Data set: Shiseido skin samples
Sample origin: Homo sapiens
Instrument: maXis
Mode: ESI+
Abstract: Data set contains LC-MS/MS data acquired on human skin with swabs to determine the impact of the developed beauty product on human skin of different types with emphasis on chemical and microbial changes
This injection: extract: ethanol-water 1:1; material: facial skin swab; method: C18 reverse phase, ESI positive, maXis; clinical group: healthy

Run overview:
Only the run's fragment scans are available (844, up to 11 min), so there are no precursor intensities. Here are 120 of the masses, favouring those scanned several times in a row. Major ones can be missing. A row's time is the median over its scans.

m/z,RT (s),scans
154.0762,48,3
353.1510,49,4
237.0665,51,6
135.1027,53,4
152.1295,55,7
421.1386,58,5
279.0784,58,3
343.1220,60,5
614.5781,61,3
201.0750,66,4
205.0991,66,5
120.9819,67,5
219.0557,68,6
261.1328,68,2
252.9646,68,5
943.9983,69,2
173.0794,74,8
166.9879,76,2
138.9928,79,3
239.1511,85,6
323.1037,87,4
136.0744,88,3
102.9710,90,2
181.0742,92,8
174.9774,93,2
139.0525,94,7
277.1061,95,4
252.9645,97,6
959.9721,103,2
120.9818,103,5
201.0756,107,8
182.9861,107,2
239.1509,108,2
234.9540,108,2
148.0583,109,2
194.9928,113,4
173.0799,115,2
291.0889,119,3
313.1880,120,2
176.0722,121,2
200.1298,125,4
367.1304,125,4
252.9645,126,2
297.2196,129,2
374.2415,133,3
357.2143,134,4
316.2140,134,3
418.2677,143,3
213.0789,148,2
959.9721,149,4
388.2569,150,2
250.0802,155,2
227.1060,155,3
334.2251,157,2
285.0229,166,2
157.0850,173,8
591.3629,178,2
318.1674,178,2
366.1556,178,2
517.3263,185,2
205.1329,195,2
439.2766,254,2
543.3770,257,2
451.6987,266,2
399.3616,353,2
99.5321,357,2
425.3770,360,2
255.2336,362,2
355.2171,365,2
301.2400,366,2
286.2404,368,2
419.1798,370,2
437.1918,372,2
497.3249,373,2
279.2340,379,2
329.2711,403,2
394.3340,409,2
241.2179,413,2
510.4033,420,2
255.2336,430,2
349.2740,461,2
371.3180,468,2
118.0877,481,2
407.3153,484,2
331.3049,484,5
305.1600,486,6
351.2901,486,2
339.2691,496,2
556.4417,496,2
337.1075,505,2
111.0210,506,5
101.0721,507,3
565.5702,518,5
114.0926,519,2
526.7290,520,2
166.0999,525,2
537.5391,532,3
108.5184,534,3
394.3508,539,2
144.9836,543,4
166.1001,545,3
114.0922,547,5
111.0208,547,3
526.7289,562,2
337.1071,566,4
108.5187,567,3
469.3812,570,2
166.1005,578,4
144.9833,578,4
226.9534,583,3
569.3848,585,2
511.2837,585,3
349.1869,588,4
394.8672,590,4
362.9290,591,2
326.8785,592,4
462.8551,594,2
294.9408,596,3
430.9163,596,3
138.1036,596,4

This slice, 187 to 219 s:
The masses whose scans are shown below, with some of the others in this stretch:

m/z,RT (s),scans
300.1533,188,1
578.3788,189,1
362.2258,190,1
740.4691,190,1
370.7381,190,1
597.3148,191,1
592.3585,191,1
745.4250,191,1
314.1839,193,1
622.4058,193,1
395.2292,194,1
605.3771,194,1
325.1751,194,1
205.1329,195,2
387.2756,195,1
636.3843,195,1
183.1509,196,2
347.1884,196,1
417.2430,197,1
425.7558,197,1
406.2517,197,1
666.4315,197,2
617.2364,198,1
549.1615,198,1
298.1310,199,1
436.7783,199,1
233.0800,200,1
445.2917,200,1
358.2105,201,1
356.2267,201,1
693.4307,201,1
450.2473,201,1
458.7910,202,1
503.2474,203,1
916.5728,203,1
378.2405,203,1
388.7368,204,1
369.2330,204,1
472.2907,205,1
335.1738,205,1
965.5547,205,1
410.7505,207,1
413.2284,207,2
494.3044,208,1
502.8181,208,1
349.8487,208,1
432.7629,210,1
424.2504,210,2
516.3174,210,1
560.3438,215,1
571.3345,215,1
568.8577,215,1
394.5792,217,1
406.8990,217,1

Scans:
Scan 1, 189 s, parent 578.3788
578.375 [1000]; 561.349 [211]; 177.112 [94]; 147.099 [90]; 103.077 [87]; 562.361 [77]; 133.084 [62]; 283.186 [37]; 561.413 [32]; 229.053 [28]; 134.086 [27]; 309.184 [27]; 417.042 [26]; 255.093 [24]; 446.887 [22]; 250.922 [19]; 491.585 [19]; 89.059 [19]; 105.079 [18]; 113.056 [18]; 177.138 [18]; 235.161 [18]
Best ion formula, uncertain: C25H56NO13+. A better scan would help confirm this. Confidence 0.73.
Peak formulas, by exact mass: m/z 89.059 C4H9O2+ | m/z 103.077 C5H11O2+ | m/z 133.084 C6H13O3+ | m/z 177.112 C8H17O4+ | m/z 309.184 C21H25O2+ | m/z 561.349 C25H53O13+ | m/z 578.375 precursor
Structure candidates for C25H52O13 [M+NH4]+, most likely first: COCCOCCOCCOCCOCCOCCOCCOCCOCCOCCOCCOCCO: 0.30 | not listed: 0.70

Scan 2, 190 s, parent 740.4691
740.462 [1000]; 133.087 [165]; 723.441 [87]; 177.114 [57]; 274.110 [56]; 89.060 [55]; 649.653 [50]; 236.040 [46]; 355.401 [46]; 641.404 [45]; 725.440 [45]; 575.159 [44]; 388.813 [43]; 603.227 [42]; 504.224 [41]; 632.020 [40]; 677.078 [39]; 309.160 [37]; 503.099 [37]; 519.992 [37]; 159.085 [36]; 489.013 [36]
Best ion formula, uncertain: C32H70NO17+. A better scan would help confirm this.

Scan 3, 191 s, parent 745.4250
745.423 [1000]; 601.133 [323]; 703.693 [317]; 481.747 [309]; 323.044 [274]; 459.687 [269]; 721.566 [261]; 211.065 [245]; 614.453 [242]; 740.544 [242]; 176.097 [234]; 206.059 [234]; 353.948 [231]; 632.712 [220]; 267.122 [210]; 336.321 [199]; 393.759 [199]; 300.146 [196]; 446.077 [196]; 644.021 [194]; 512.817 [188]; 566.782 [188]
Best ion formula, uncertain: C32H66NaO17+. Another ion of the same compound would help confirm this. Much of the strong signal is not assigned to this ion.

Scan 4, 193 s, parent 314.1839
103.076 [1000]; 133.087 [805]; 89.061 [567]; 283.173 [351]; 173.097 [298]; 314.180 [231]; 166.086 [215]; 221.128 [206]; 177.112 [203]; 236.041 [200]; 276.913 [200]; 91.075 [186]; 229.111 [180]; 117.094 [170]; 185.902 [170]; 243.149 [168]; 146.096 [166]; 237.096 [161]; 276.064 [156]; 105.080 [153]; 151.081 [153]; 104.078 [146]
Low-mass fragments fit 91.075 C4H11O2+, 89.061 C4H9O2+. Often a marker: 89.061 (polyethylene glycol unit); isomers are possible.

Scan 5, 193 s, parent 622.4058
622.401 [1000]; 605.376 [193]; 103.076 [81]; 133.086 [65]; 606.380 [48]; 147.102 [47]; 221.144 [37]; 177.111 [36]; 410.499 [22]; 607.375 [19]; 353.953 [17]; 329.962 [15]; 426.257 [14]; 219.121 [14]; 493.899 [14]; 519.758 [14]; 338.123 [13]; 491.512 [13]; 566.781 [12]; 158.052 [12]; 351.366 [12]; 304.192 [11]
Tentatively COCCOCCOCCOCCOCCOCCOCCOCCOCCOCCOCCOCCOCCO (C27H56O14, [M+NH4]+). A better scan would help confirm this. Confidence 0.66.
Peak formulas, by exact mass: m/z 103.076 C5H11O2+ | m/z 133.086 C6H13O3+ | m/z 147.102 C7H15O3+ | m/z 177.111 C8H17O4+ | m/z 219.121 C10H19O5+ | m/z 304.192 C18H26NO3+ | m/z 351.366 C24H47O+ | m/z 605.376 C27H57O14+ | m/z 622.401 precursor
Structure candidates for C27H56O14 [M+NH4]+, most likely first: COCCOCCOCCOCCOCCOCCOCCOCCOCCOCCOCCOCCOCCO: 0.66 | not listed: 0.34

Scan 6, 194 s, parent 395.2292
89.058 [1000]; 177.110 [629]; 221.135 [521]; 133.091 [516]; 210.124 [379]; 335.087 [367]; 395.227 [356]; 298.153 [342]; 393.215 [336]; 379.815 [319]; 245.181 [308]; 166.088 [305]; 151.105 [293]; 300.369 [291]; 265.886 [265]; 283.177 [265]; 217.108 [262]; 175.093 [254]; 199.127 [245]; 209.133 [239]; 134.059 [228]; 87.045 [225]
Low-mass fragments fit 89.058 C4H9O2+, 87.045 C4H7O2+. Often a marker: 89.058 (polyethylene glycol unit); isomers are possible.

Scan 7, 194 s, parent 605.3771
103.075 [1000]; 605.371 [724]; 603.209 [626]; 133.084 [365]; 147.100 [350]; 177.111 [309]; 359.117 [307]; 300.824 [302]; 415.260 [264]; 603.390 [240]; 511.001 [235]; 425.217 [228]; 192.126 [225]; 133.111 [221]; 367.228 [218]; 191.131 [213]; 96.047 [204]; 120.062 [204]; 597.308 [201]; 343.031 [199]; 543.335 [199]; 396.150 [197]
Comes out with scan 5, and the two masses fit one molecule, C27H56O14, as [M+NH4]+ there and [M+H]+ here. The ion is then C27H57O14+.

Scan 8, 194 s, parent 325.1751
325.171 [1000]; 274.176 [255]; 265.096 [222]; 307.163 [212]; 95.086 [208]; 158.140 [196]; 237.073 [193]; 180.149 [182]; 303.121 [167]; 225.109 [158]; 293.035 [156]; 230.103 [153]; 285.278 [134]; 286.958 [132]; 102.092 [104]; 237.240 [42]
Mass differences fit H2O to 307.163. Low-mass fragments fit 95.086 C7H11+.

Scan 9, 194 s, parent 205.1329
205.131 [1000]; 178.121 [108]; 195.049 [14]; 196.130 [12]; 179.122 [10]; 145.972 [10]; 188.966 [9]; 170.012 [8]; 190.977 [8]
Ion formula C10H18N2NaO+; adduct and structure open. A better scan would help confirm this. Confidence 0.92.
Peak formulas, by exact mass: m/z 178.121 C9H17NNaO+ | m/z 205.131 precursor

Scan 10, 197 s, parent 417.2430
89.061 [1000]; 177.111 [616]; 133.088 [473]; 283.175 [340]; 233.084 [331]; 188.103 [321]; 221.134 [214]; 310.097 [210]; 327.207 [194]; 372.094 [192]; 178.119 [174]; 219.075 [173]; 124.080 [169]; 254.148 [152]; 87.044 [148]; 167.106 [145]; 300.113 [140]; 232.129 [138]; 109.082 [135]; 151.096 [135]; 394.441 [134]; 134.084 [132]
Low-mass fragments fit 89.061 C4H9O2+, 87.044 C4H7O2+. Often a marker: 89.061 (polyethylene glycol unit); isomers are possible.

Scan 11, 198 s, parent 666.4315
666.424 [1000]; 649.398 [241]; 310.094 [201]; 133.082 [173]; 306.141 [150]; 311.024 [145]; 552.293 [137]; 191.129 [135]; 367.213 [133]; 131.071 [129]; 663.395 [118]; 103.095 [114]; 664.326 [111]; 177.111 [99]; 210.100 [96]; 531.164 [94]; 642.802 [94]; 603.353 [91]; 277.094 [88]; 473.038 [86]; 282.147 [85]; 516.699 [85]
Best ion formula, uncertain: C29H64NO15+. A better scan would help confirm this.

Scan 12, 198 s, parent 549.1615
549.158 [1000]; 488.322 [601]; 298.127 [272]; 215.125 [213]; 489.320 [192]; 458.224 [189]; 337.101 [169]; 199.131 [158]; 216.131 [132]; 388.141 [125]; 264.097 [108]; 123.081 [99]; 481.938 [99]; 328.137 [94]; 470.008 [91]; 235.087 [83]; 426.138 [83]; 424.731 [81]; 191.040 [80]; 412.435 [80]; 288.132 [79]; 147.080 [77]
Best ion formula, uncertain: C24H30NaO13+. Another ion of the same compound would help confirm this.

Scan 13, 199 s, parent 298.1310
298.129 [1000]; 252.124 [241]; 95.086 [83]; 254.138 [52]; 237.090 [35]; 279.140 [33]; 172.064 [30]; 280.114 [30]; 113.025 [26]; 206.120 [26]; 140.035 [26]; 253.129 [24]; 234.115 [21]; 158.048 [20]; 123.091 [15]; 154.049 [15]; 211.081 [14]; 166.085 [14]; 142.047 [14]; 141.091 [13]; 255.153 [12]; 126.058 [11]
Best ion formula, uncertain: C14H20NO6+. Confidence 0.79.
Peak formulas, by exact mass: m/z 95.086 C7H11+ | m/z 113.025 C5H5O3+ | m/z 140.035 C6H6NO3+ | m/z 141.091 C8H13O2+ | m/z 154.049 C7H8NO3+ | m/z 166.085 C9H12NO2+ | m/z 206.120 C12H16NO2+ | m/z 234.115 C13H16NO3+ | m/z 252.124 C13H18NO4+ | m/z 254.138 C13H20NO4+ | m/z 298.129 precursor

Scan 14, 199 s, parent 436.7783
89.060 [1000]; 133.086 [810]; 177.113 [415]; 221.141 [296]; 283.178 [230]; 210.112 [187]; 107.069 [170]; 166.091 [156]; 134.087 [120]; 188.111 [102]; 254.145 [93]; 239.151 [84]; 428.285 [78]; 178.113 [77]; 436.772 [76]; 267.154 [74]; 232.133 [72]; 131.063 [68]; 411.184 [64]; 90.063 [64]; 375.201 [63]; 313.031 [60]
Low-mass fragments fit 107.069 C4H11O3+, 89.060 C4H9O2+. Often a marker: 89.060 (polyethylene glycol unit); isomers are possible.

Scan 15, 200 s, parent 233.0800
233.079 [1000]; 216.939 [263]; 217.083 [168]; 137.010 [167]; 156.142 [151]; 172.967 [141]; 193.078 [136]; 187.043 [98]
Best ion formula, uncertain: C11H14NaO4+. Another ion of the same compound would help confirm this.

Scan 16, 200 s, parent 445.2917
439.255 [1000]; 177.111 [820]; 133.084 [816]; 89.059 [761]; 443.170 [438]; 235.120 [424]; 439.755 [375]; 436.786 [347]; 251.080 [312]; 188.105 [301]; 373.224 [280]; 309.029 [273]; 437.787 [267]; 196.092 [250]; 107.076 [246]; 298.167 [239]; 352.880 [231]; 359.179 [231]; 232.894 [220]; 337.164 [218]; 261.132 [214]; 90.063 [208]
Low-mass fragments fit 89.059 C4H9O2+. Often a marker: 89.059 (polyethylene glycol unit); isomers are possible.

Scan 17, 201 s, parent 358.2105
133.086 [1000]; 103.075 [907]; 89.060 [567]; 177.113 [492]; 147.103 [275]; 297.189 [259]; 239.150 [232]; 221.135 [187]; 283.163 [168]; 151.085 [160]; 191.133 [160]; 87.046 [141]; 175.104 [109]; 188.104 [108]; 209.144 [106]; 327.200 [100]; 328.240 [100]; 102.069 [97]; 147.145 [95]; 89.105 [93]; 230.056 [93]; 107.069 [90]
Low-mass fragments fit 107.069 C4H11O3+, 89.060 C4H9O2+, 87.046 C4H7O2+. Often a marker: 89.060 (polyethylene glycol unit); isomers are possible.

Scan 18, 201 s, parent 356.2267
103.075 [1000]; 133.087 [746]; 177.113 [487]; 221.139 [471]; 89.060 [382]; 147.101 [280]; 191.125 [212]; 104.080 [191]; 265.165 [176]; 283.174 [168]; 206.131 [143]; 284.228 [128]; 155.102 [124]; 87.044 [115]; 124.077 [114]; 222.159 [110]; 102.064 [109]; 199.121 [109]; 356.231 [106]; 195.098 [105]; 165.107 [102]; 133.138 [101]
Mass differences fit C3H9NO2 to 265.165. Low-mass fragments fit 124.077 C7H10NO+, 102.064 C3H8N3O+, 89.060 C4H9O2+, 87.044 C4H7O2+. Often a marker: 89.060 (polyethylene glycol unit); isomers are possible.

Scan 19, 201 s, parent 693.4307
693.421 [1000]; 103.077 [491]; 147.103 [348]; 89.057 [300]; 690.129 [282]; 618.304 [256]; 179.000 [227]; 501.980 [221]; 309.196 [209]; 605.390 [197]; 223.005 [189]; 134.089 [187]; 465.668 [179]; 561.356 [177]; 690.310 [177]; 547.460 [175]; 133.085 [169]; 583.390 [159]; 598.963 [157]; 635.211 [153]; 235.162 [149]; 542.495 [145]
Best ion formula, uncertain: C31H65O16+. A better scan would help confirm this. Much of the strong signal is not assigned to this ion.

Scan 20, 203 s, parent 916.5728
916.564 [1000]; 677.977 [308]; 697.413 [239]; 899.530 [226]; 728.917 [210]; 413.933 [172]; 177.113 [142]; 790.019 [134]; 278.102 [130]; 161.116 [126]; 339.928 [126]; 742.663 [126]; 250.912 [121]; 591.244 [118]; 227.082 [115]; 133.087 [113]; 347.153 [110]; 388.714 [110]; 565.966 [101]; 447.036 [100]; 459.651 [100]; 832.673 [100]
Best ion formula, uncertain: C40H86NO21+. A better scan would help confirm this.

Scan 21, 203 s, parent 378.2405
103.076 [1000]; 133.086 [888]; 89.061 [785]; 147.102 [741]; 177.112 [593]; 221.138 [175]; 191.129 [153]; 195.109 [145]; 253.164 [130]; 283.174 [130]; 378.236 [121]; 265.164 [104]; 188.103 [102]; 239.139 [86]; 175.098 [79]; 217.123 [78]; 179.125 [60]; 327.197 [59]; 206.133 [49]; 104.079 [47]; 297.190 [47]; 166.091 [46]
Best ion formula, uncertain: C20H32N3O4+. Confidence 0.51.
Peak formulas, by exact mass: m/z 103.076 C5H11O2+ | m/z 147.102 C7H15O3+ | m/z 175.098 C8H15O4+ | m/z 188.103 C7H14N3O3+ | m/z 191.129 C9H19O4+ | m/z 217.123 C14H17O2+ | m/z 239.139 C12H19N2O3+ | m/z 378.236 precursor

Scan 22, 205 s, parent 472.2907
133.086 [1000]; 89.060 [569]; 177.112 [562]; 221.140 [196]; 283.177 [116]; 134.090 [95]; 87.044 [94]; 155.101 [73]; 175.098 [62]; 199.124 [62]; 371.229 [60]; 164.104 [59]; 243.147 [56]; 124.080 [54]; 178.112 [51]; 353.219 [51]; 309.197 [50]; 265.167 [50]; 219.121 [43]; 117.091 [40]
Low-mass fragments fit 89.060 C4H9O2+, 87.044 C4H7O2+. Often a marker: 89.060 (polyethylene glycol unit); isomers are possible.

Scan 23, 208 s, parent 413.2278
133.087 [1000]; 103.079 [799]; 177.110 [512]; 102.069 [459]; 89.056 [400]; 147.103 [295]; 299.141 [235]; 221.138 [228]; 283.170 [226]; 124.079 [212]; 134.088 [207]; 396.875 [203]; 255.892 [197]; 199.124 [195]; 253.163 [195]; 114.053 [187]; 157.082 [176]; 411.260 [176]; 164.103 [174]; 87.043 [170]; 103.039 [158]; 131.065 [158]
Low-mass fragments fit 87.043 C4H7O2+.

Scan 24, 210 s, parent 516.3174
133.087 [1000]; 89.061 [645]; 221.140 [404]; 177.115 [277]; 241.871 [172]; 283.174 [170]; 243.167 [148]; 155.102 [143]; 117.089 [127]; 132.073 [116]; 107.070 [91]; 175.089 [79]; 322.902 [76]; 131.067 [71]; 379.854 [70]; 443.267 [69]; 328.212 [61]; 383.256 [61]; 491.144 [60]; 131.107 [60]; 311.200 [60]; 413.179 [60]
Low-mass fragments fit 107.070 C4H11O3+, 89.061 C4H9O2+. Often a marker: 89.061 (polyethylene glycol unit); isomers are possible.

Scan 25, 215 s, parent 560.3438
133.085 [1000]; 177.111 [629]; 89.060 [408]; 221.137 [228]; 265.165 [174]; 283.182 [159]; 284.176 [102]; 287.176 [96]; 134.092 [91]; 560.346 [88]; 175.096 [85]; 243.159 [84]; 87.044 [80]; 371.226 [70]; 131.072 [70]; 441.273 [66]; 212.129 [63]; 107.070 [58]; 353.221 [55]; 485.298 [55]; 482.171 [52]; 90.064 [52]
Tentatively Diphenhydramine-N-oxide, C[N+](C)([O-])CCOC(c1ccccc1)c1ccccc1 (C17H21NO2, [2M+NH4]+). Another ion of the same compound would help confirm this. Confidence 0.53.
Peak formulas, by exact mass: m/z 87.044 C4H7O2+ | m/z 107.070 C4H11O3+ | m/z 134.092 C4H12N3O2+ | m/z 175.096 C8H15O4+ | m/z 212.129 C11H18NO3+ | m/z 243.159 C13H23O4+ | m/z 283.182 C18H23N2O+ | m/z 284.176 C17H22N3O+ | m/z 287.176 C17H23N2O2+ | m/z 353.221 C22H29N2O2+ | m/z 441.273 C26H37N2O4+ | m/z 560.346 precursor

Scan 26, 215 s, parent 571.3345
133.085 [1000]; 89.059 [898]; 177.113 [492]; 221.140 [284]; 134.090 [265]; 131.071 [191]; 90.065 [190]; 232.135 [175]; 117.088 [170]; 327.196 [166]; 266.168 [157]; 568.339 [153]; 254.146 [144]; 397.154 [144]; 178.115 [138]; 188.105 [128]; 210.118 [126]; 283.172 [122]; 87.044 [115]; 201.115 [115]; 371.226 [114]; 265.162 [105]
Low-mass fragments fit 89.059 C4H9O2+, 87.044 C4H7O2+. Often a marker: 89.059 (polyethylene glycol unit); isomers are possible.

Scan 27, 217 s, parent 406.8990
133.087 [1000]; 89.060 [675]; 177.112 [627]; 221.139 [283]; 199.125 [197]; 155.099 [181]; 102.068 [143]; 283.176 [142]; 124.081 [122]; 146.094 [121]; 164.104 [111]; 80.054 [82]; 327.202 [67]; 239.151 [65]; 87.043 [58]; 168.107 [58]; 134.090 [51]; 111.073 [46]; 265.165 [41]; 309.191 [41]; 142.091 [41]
Low-mass fragments fit 89.060 C4H9O2+, 87.043 C4H7O2+. Often a marker: 89.060 (polyethylene glycol unit); isomers are possible.

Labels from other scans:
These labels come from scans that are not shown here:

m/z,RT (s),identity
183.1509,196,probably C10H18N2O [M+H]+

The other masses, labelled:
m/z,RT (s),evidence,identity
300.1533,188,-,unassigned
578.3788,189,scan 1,tentatively C25H56NO13+
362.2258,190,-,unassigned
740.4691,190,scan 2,tentatively C32H70NO17+
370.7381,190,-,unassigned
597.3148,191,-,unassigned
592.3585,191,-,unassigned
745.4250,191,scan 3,tentatively C32H66NaO17+ (the spectrum may be mixed)
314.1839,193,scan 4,unassigned
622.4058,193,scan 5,"tentatively COCCOCCOCCOCCOCCOCCOCCOCCOCCOCCOCCOCCOCCO, C27H56O14 [M+NH4]+, usually a lab contaminant"
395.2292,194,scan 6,unassigned
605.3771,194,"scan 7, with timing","probably [M+H]+ of the molecule that gives 622.4058 (tentatively COCCOCCOCCOCCOCCOCCOCCOCCOCCOCCOCCOCCOCCO), usually a lab contaminant"
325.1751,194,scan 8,unassigned
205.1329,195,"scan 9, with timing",probably [M+Na]+ of the molecule that gives 183.1509 (C10H18N2O)
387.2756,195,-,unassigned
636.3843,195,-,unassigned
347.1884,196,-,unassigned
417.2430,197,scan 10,unassigned
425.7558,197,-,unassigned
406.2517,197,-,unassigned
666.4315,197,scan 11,tentatively C29H64NO15+
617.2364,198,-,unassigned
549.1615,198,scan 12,tentatively C24H30NaO13+
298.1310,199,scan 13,tentatively C14H20NO6+
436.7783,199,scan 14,unassigned
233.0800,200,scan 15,tentatively C11H14NaO4+
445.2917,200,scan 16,unassigned
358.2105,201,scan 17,unassigned
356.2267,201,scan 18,unassigned
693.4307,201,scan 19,tentatively C31H65O16+ (the spectrum may be mixed)
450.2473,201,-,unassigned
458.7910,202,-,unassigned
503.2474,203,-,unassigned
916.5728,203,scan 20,tentatively C40H86NO21+
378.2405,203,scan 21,tentatively C20H32N3O4+
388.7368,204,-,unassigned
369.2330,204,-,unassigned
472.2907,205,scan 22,unassigned
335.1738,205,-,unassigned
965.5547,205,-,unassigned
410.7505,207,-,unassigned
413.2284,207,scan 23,unassigned
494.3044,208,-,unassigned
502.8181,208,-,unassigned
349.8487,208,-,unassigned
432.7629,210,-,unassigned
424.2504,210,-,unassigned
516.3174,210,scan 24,unassigned
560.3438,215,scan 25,"tentatively Diphenhydramine-N-oxide, C17H21NO2 [2M+NH4]+"
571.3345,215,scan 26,unassigned
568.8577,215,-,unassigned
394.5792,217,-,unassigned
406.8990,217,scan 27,unassigned

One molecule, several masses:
- At 193 s, 2 masses probably come from one molecule, tentatively COCCOCCOCCOCCOCCOCCOCCOCCOCCOCCOCCOCCOCCO (C27H56O14), usually a lab contaminant: 622.4058 [M+NH4]+ and 605.3771 [M+H]+.
- At 196 s, 2 masses probably come from one molecule, C10H18N2O: 183.1509 [M+H]+ and 205.1329 [M+Na]+.